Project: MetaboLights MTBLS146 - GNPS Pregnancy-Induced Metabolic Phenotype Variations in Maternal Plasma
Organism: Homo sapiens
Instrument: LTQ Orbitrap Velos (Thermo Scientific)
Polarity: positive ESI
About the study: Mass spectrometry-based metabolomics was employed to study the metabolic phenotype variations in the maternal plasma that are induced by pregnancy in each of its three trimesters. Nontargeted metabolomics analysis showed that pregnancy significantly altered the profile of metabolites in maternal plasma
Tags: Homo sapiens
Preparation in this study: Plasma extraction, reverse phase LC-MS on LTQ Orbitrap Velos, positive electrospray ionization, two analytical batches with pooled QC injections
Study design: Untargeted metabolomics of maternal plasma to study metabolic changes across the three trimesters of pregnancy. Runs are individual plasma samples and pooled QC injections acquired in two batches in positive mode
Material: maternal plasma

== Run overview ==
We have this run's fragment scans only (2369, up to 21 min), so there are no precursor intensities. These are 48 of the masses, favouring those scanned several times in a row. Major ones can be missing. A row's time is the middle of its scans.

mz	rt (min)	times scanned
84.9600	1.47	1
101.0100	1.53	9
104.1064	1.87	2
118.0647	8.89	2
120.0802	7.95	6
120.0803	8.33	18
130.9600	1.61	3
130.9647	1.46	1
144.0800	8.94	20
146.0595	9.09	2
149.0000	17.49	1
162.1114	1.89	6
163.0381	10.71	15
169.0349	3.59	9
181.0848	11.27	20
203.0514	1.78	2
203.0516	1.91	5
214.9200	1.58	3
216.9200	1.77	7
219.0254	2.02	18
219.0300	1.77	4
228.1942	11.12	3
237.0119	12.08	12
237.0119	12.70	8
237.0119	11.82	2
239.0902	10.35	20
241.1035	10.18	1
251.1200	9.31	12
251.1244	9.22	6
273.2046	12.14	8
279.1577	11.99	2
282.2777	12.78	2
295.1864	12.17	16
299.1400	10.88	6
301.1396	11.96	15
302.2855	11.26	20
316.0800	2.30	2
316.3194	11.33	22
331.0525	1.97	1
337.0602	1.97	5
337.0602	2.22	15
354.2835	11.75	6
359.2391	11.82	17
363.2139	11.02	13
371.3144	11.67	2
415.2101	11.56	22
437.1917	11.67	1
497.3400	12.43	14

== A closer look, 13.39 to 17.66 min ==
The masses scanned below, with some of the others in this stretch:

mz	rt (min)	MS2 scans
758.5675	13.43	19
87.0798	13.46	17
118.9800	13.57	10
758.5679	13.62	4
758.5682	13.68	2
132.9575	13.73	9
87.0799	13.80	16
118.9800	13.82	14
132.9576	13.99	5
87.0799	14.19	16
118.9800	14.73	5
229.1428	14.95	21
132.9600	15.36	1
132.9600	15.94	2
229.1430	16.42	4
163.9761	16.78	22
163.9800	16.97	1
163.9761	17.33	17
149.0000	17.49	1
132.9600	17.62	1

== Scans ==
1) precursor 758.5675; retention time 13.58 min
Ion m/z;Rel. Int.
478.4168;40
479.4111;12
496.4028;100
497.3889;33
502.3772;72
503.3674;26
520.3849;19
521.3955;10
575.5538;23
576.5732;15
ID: Tentatively the lipid PC 34:2 (C42H80NO8P, [M+H]+). This scan alone may not settle the call. Estimated probability 0.54.
Fragment ions:
m/z 576.5732 C38H74NO2+
m/z 575.5538 C35H76O3P+
m/z 521.3955 C28H58O6P+
m/z 496.4028 C29H54NO5+
m/z 479.4111 C30H55O4+

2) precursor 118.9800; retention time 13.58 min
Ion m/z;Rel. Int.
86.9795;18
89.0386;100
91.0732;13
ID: Reads as inorganic or metal-containing ion. This scan alone may not settle the call. Estimated probability 0.78.

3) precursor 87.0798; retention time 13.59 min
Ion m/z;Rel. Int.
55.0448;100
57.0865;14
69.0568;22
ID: Ion formula probably C5H11O+. This scan alone may not settle the call. Much of the strong signal is not assigned to this ion.

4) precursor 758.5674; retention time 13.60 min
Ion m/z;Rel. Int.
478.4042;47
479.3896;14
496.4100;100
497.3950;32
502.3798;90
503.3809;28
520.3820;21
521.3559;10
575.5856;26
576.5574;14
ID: Probably PC 34:2, C42H80NO8P, as [M+H]+. This scan alone may not settle the call. Estimated probability 0.84.
Fragment ions:
m/z 521.3559 C27H54O7P+
m/z 497.3950 C26H58O6P+
m/z 496.4100 C26H59NO5P+
m/z 478.4042 C26H57NO4P+

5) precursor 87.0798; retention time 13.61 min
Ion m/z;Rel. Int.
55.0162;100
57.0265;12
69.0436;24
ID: Ion formula probably C5H11O+. This scan alone may not settle the call. Much of the strong signal is not assigned to this ion.

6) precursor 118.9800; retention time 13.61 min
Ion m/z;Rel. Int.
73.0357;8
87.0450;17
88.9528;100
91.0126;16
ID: Reads as inorganic or metal-containing ion. Estimated probability 0.80.

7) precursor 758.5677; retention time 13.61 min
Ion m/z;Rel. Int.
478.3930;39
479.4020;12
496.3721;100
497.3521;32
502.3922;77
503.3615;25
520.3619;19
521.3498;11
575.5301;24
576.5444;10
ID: Ion formula probably C42H81NO8P+. This scan alone may not settle the call. Estimated probability 0.75.
Fragment ions:
m/z 576.5444 C34H75NO3P+
m/z 496.3721 C25H55NO6P+

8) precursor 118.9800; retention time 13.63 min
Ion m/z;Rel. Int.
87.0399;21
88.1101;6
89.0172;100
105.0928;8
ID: Reads as inorganic or metal-containing ion. This scan alone may not settle the call. Estimated probability 0.78.

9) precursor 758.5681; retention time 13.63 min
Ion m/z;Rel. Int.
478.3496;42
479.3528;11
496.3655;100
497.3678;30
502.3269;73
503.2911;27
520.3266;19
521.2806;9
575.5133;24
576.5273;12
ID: Ion formula probably C42H81NO8P+. This scan alone may not settle the call.

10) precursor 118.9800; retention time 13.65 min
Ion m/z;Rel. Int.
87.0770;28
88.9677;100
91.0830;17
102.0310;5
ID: Reads as inorganic or metal-containing ion. This scan alone may not settle the call. Estimated probability 0.78.

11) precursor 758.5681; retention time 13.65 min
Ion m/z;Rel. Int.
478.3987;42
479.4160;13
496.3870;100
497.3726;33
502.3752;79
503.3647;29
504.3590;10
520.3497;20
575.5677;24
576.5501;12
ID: Ion formula probably C42H81NO8P+. This scan alone may not settle the call.

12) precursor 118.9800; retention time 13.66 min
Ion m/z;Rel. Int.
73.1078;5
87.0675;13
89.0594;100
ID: Reads as inorganic or metal-containing ion. This scan alone may not settle the call. Estimated probability 0.78.

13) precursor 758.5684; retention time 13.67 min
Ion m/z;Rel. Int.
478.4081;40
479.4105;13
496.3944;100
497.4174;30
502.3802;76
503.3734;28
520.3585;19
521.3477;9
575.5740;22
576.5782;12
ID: Ion formula probably C42H81NO8P+. This scan alone may not settle the call. Estimated probability 0.76.
Fragment ions:
m/z 575.5740 C39H75O2+
m/z 497.4174 C30H57O5+
m/z 496.3944 C29H55NO3P+

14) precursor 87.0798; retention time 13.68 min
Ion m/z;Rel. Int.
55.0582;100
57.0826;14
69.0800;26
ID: Ion formula probably C5H11O+. This scan alone may not settle the call. Much of the strong signal is not assigned to this ion.

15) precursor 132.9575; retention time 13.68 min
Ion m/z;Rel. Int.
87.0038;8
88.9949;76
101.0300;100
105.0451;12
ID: Reads as inorganic or metal-containing ion. This scan alone may not settle the call. Estimated probability 0.64.

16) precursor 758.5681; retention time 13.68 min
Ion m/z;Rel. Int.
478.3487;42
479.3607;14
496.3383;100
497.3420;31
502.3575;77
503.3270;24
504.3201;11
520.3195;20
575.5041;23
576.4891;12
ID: Ion formula probably C42H81NO8P+. This scan alone may not settle the call. Estimated probability 0.70.
Fragment ions:
m/z 575.5041 C37H67O4+
m/z 496.3383 C24H51NO7P+

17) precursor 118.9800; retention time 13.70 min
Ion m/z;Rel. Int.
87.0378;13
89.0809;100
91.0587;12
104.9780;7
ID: Reads as inorganic or metal-containing ion. This scan alone may not settle the call. Estimated probability 0.78.

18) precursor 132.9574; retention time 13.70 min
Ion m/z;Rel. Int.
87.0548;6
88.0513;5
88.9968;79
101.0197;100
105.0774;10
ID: Reads as inorganic or metal-containing ion. This scan alone may not settle the call. Estimated probability 0.67.

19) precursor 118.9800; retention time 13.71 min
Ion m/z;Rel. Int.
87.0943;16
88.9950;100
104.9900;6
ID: Reads as inorganic or metal-containing ion. This scan alone may not settle the call. Estimated probability 0.78.

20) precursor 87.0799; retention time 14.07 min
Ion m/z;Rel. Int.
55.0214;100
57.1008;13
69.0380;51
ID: Ion formula probably C5H11O+. This scan alone may not settle the call. Much of the strong signal is not assigned to this ion.

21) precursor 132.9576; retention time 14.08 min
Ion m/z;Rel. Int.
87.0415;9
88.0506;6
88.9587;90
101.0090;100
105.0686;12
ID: Reads as inorganic or metal-containing ion. This scan alone may not settle the call. Estimated probability 0.76.

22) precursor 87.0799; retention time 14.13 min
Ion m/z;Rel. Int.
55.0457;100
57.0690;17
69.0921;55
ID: Ion formula probably C5H11O+. This scan alone may not settle the call. Much of the strong signal is not assigned to this ion.

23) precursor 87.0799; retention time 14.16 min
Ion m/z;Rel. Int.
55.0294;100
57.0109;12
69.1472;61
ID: Ion formula probably C5H11O+. This scan alone may not settle the call. Much of the strong signal is not assigned to this ion.

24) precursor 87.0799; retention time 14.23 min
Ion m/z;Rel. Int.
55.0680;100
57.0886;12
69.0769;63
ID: Ion formula probably C5H11O+. Much of the strong signal is not assigned to this ion.

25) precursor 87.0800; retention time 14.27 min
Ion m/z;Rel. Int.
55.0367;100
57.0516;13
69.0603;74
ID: Ion formula probably C5H11O+. This scan alone may not settle the call. Much of the strong signal is not assigned to this ion.

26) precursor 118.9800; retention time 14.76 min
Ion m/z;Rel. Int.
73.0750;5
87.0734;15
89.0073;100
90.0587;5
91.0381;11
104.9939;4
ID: Reads as inorganic or metal-containing ion. This scan alone may not settle the call. Estimated probability 0.78.

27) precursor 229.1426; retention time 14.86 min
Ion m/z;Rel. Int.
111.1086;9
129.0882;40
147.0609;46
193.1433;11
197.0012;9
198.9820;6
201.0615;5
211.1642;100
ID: Ion formula C12H21O4+; adduct and structure open. This scan alone may not settle the call. Much of the strong signal is not assigned to this ion.

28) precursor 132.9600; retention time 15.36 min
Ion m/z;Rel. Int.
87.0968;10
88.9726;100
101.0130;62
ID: Reads as inorganic or metal-containing ion. This scan alone may not settle the call. Estimated probability 0.78.

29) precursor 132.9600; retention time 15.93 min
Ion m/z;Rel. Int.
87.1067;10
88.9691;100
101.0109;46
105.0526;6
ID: Reads as inorganic or metal-containing ion. This scan alone may not settle the call. Estimated probability 0.78.

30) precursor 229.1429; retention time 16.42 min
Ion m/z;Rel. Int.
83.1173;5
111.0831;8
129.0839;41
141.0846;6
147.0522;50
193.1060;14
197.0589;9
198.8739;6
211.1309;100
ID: Ion formula C12H21O4+; adduct and structure open. This scan alone may not settle the call. Much of the strong signal is not assigned to this ion.

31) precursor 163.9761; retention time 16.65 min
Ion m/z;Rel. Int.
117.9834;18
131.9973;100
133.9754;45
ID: Reads as inorganic or metal-containing ion. This scan alone may not settle the call. Estimated probability 0.72.

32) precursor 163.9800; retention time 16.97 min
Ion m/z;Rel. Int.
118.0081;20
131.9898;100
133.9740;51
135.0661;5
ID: Reads as chromium adduct ion (CrC5H6NO2+). This scan alone may not settle the call. Estimated probability 0.69.

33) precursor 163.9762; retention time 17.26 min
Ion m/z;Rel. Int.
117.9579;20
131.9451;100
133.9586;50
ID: Reads as inorganic or metal-containing ion. This scan alone may not settle the call. Estimated probability 0.67.

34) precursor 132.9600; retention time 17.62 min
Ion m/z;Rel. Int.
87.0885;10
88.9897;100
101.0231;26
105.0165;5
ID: Reads as inorganic or metal-containing ion. This scan alone may not settle the call. Estimated probability 0.78.

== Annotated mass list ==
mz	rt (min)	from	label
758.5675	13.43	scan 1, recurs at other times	tentatively PC 34:2, C42H80NO8P [M+H]+ (perhaps background, or a peak's tail)
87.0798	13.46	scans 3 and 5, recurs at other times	tentatively C5H11O+ (the spectrum may be mixed) (perhaps background, or a peak's tail)
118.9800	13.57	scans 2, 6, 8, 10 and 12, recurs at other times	probably an inorganic or metal-containing ion (perhaps background, or a peak's tail)
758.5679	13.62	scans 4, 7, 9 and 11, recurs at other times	likely PC 34:2, C42H80NO8P [M+H]+ (perhaps background, or a peak's tail)
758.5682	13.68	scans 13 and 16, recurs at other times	tentatively C42H81NO8P+ (perhaps background, or a peak's tail)
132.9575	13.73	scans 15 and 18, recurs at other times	probably an inorganic or metal-containing ion (perhaps background, or a peak's tail)
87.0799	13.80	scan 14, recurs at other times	tentatively C5H11O+ (the spectrum may be mixed) (perhaps background, or a peak's tail)
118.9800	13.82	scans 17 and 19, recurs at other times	probably an inorganic or metal-containing ion (perhaps background, or a peak's tail)
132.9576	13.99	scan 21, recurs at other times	probably an inorganic or metal-containing ion (perhaps background, or a peak's tail)
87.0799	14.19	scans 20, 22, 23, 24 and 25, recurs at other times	tentatively C5H11O+ (the spectrum may be mixed) (perhaps background, or a peak's tail)
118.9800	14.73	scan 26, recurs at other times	probably an inorganic or metal-containing ion (perhaps background, or a peak's tail)
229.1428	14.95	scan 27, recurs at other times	probably C12H21O4+ (the spectrum may be mixed) (perhaps background, or a peak's tail)
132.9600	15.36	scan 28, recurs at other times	probably an inorganic or metal-containing ion (perhaps background, or a peak's tail)
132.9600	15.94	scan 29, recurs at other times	probably an inorganic or metal-containing ion (perhaps background, or a peak's tail)
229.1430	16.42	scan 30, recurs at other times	probably C12H21O4+ (the spectrum may be mixed) (perhaps background, or a peak's tail)
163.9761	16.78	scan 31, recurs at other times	probably an inorganic or metal-containing ion (perhaps background, or a peak's tail)
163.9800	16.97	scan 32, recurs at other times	probably a chromium adduct ion (perhaps background, or a peak's tail)
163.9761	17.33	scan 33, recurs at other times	probably an inorganic or metal-containing ion (perhaps background, or a peak's tail)
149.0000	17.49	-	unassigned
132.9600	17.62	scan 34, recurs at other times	probably an inorganic or metal-containing ion (perhaps background, or a peak's tail)